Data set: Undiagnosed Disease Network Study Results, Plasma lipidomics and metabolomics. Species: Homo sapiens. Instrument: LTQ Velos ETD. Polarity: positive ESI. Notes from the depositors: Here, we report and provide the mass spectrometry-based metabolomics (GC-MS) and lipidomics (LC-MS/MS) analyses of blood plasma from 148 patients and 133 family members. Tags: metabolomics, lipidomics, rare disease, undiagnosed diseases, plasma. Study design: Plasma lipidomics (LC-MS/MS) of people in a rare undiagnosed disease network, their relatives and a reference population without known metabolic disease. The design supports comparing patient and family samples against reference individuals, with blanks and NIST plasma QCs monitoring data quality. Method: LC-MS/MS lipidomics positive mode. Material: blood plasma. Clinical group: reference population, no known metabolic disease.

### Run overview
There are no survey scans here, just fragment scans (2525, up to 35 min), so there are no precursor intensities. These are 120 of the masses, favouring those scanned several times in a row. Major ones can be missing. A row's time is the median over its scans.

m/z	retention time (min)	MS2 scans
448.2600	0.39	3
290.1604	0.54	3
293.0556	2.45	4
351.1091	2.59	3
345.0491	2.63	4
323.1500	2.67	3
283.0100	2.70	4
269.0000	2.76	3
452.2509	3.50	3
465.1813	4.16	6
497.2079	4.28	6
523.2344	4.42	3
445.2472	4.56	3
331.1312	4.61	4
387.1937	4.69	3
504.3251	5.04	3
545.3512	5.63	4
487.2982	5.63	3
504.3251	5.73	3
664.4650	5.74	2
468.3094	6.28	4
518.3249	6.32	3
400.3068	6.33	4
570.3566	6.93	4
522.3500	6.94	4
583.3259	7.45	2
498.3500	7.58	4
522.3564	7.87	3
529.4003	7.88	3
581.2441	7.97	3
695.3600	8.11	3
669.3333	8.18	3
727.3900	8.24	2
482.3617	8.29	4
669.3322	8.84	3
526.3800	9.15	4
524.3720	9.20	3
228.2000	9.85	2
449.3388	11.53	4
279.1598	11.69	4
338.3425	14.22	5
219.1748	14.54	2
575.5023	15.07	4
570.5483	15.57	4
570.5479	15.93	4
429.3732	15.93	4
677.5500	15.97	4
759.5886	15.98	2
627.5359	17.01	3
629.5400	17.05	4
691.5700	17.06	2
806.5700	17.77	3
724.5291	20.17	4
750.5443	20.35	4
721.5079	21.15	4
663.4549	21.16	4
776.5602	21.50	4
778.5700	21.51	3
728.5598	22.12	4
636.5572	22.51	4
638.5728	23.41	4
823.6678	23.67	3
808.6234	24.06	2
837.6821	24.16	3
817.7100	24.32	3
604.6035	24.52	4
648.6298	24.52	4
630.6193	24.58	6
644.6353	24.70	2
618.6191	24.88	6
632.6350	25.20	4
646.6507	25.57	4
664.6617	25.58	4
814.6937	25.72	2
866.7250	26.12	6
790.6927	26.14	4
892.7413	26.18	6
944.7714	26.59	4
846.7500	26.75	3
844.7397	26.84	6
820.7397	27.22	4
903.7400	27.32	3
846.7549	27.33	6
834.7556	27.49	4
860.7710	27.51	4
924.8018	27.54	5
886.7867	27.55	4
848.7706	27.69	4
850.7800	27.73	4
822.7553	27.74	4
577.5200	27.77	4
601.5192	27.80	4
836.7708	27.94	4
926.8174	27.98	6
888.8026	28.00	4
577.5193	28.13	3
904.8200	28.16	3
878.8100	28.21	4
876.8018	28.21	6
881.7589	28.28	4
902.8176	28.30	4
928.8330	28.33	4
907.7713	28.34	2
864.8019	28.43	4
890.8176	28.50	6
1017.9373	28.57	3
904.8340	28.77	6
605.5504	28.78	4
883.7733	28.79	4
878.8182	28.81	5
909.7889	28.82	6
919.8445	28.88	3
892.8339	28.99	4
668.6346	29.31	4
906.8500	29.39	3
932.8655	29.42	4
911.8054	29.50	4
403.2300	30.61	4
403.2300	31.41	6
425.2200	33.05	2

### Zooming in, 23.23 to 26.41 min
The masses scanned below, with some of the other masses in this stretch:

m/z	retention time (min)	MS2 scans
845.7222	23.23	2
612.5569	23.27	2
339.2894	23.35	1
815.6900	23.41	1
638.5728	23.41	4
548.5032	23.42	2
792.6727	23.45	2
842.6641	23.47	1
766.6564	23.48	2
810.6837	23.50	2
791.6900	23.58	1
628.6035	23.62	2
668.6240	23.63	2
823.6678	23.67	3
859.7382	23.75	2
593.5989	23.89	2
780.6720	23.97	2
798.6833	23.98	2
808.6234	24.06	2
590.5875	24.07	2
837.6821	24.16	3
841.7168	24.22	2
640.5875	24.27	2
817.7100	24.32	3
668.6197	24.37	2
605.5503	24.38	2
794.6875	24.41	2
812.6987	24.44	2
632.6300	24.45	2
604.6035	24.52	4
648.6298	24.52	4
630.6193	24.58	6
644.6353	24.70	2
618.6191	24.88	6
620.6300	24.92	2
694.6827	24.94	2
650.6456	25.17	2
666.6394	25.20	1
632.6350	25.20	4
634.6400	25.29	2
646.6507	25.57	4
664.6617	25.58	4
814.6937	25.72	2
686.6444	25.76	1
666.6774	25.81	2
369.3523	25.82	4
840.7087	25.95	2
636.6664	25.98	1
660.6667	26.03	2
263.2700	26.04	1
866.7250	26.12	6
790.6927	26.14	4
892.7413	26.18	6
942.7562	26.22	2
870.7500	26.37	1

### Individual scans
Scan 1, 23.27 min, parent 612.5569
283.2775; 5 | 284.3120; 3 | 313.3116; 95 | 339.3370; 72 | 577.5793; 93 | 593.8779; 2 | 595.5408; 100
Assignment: Ion formula probably C37H74NO5+.

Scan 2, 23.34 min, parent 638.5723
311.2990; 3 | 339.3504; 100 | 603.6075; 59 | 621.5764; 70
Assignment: Likely inorganic or metal-containing ion.

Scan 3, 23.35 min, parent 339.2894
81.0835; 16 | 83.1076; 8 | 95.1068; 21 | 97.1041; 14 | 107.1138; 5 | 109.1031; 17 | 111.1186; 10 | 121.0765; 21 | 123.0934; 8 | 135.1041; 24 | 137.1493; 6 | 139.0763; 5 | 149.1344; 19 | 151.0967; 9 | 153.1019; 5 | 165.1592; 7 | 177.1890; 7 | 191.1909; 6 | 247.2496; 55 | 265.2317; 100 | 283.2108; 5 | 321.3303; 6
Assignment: Low-mass fragments fit 139.0763 C8H11O2+, 121.0765 C7H9N2+.

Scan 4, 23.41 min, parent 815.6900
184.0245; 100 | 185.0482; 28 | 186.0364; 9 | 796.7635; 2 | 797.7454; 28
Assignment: Ion formula probably C47H94N2O6P+. What was isolated is the M+2 isotope of that ion.

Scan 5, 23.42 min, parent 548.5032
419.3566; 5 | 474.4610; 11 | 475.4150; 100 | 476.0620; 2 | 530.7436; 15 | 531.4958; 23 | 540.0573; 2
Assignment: [M+NH4]+ of C35H62O3; probably Irganox 1076, CCCCCCCCCCCCCCCCCCOC(=O)CCc1cc(C(C)(C)C)c(O)c(C(C)(C)C)c1 or a near isomer. Likely class: Fatty Acyls. This scan alone may not settle the call.
Fragment ions:
475.4150 C31H55O3+ (loss of C4H11N)
Possible structures for C35H62O3 [M+NH4]+ (probability):
Irganox 1076, CCCCCCCCCCCCCCCCCCOC(=O)CCc1cc(C(C)(C)C)c(O)c(C(C)(C)C)c1: 35%
docosyl 3-(3-tert-butyl-4-hydroxyphenyl)propanoate, CCCCCCCCCCCCCCCCCCCCCCOC(=O)CCc1ccc(O)c(C(C)(C)C)c1: 11%
hexacosyl 3-(4-hydroxyphenyl)propanoate, CCCCCCCCCCCCCCCCCCCCCCCCCCOC(=O)CCc1ccc(O)cc1: 6%
CCCCCCCCCCCCCCC(CCC)OC(=O)CCc1cc(C(C)(C)C)c(O)c(C(C)(C)C)c1: 4%
CCCCCCCCCCCC(CCCCCC)OC(=O)CCc1cc(C(C)(C)C)c(O)c(C(C)(C)C)c1: 3%
something else: 41%

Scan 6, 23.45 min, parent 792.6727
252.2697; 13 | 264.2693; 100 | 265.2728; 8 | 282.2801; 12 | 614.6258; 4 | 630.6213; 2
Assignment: Likely the lipid HexCer 42:2;O2 (C48H91NO8, [M+H-H2O]+).
Fragment ions:
614.6258 C42H80NO+
282.2801 C18H36NO+
264.2693 C18H34N+
252.2697 C17H34N+

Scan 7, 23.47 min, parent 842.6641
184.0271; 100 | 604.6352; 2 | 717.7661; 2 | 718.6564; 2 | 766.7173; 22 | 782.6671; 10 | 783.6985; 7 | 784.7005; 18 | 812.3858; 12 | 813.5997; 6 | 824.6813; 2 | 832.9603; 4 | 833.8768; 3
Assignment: Ion formula probably C48H93NO8P+. This scan alone may not settle the call.

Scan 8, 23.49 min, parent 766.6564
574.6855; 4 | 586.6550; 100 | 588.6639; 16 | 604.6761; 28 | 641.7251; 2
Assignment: The ion is C46H88NO7+. This scan alone may not settle the call.

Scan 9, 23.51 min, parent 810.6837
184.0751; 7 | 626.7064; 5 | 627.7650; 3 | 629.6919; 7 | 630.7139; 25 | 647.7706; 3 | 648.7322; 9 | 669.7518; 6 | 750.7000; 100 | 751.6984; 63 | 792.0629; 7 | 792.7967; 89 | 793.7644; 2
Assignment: The ion is C48H92NO8+. This scan alone may not settle the call.

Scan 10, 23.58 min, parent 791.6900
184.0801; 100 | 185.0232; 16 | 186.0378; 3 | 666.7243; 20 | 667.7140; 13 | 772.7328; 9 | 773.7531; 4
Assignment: Ion formula probably C45H94N2O6P+. What was isolated is the M+2 isotope of that ion.

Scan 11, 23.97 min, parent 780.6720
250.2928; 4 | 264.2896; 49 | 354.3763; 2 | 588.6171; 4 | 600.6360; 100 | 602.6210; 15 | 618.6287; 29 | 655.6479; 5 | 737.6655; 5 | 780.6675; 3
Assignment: The ion is C47H90NO7+. This scan alone may not settle the call.

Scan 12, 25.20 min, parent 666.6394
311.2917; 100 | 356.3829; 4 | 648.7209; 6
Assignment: Ion formula probably C42H84NO4+.

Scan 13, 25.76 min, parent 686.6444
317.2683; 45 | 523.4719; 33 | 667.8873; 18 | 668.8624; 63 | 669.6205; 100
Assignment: Likely formula C45H80O3 ([M+NH4]+, ion C45H84NO3+).

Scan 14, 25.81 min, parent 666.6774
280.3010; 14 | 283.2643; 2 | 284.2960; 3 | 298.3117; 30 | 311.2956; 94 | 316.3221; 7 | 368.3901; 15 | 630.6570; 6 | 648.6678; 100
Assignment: Tentatively the lipid Cer 43:0;O2 (C43H87NO3, [M+H]+).
Fragment ions:
648.6678 C43H86NO2+ (loss of H2O)
630.6570 C43H84NO+ (loss of 2 H2O)
368.3901 C24H50NO+
316.3221 C19H42NO2+
311.2956 C20H39O2+
298.3117 C19H40NO+
280.3010 C19H38N+

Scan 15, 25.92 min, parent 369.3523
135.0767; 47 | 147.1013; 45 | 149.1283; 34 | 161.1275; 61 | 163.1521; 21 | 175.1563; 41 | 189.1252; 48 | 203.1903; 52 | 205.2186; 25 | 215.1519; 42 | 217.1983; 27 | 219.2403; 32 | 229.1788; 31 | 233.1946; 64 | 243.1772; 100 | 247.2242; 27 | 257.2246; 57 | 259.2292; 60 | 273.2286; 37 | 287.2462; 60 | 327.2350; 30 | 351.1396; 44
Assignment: The ion is C27H45+. This scan alone may not settle the call. Some main peaks are unassigned, so the spectrum may be mixed.

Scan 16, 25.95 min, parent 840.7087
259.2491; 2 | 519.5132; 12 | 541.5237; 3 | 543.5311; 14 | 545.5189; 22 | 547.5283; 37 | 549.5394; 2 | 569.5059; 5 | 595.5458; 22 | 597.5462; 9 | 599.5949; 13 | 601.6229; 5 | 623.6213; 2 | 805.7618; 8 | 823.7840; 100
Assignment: The ion is C53H94NO6+. This scan alone may not settle the call.

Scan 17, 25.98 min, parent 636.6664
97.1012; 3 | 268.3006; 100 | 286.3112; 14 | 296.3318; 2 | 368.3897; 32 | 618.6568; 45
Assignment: [M+H]+ of C42H85NO2; a weak lead is N-[(2S,3R)-3-hydroxyoctadecan-2-yl]tetracosanamide, CCCCCCCCCCCCCCCCCCCCCCCC(=O)NC(C)C(O)CCCCCCCCCCCCCCC or something close to it.
Fragment ions:
618.6568 C42H84NO+ (loss of H2O)
368.3897 C24H50NO+
286.3112 C18H40NO+
268.3006 C18H38N+

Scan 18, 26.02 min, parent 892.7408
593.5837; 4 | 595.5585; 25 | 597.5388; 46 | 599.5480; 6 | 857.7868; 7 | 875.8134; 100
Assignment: Ion formula probably C57H98NO6+. Some main peaks are unassigned, so the spectrum may be mixed.

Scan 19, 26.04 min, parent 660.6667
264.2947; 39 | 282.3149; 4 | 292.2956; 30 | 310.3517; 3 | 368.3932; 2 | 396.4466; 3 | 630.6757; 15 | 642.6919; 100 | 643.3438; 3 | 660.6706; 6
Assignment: Ion formula probably C44H86NO2+. Some main peaks are unassigned, so the spectrum may be mixed.

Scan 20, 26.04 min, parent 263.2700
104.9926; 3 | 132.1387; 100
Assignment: Ion formula probably C14H35N2O2+.
Fragment ions:
132.1387 C7H18NO+

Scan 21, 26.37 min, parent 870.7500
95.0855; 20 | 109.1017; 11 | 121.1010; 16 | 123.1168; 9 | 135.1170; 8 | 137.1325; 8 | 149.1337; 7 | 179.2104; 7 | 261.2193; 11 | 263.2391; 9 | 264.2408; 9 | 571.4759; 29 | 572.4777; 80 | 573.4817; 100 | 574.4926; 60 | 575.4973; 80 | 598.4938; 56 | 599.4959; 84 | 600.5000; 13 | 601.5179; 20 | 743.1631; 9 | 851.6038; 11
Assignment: Ion formula probably C55H98NO6+. What was isolated is the M+2 isotope of that ion.

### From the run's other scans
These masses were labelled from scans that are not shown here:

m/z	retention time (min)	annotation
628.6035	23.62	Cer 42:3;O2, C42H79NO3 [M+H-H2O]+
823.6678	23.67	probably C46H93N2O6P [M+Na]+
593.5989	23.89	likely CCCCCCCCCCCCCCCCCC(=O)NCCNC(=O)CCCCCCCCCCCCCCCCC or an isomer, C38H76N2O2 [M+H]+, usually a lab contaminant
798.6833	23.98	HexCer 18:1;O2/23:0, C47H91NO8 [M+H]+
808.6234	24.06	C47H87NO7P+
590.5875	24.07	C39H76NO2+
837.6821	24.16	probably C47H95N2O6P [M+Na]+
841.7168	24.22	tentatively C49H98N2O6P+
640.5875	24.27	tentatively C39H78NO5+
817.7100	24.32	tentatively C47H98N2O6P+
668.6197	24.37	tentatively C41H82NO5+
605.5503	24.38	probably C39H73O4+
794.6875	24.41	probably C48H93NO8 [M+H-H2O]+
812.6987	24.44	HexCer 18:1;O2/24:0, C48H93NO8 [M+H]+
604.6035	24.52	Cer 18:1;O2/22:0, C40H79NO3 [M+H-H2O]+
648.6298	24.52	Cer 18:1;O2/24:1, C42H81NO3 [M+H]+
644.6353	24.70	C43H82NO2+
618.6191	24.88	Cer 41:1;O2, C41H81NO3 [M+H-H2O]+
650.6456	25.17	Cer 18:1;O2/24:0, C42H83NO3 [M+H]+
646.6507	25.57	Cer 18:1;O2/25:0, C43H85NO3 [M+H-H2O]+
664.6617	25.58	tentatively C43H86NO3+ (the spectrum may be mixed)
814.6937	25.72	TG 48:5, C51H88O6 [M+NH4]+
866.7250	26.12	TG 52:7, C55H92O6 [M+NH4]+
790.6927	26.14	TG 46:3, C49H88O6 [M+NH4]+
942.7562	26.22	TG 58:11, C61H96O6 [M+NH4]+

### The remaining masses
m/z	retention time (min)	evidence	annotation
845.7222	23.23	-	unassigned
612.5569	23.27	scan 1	tentatively C37H74NO5+
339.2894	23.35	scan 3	unassigned
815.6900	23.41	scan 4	perhaps an isotope peak of C47H94N2O6P+
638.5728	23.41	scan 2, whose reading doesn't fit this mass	unassigned
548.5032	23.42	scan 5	likely Irganox 1076 or an isomer, C35H62O3 [M+NH4]+, usually a lab contaminant
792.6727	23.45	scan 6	likely HexCer 42:2;O2, C48H91NO8 [M+H-H2O]+
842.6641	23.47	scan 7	tentatively C48H93NO8P+
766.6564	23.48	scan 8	probably C46H88NO7+
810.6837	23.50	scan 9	probably C48H92NO8+
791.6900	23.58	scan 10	perhaps an isotope peak of C45H94N2O6P+
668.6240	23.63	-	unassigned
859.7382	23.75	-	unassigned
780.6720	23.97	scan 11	probably C47H90NO7+
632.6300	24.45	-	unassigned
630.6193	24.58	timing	probably [M+H-H2O]+ of the molecule that gives 648.6298 (Cer 18:1;O2/24:1)
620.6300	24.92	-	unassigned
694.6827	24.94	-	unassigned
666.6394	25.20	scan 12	tentatively C42H84NO4+
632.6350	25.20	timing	probably [M+H-H2O]+ of the molecule that gives 650.6456 (Cer 18:1;O2/24:0)
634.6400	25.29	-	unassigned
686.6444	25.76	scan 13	probably C45H80O3 [M+NH4]+
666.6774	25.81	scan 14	tentatively Cer 43:0;O2, C43H87NO3 [M+H]+
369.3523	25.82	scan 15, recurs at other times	probably C27H45+ (the spectrum may be mixed) (perhaps background, or a peak's tail)
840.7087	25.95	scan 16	probably C53H94NO6+
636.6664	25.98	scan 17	tentatively N-[(2S,3R)-3-hydroxyoctadecan-2-yl]tetracosanamide or an isomer, C42H85NO2 [M+H]+
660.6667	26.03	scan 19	tentatively C44H86NO2+ (the spectrum may be mixed)
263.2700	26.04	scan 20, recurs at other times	tentatively C14H35N2O2+ (perhaps background, or a peak's tail)
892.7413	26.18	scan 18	tentatively C57H98NO6+ (the spectrum may be mixed)
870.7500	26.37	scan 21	perhaps an isotope peak of C55H98NO6+

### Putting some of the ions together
- At 24.52 min, 2 masses probably come from one molecule, Cer 18:1;O2/24:1 (C42H81NO3): 648.6298 [M+H]+ and 630.6193 [M+H-H2O]+.
- At 25.17 min, 2 masses probably come from one molecule, Cer 18:1;O2/24:0 (C42H83NO3): 650.6456 [M+H]+ and 632.6350 [M+H-H2O]+.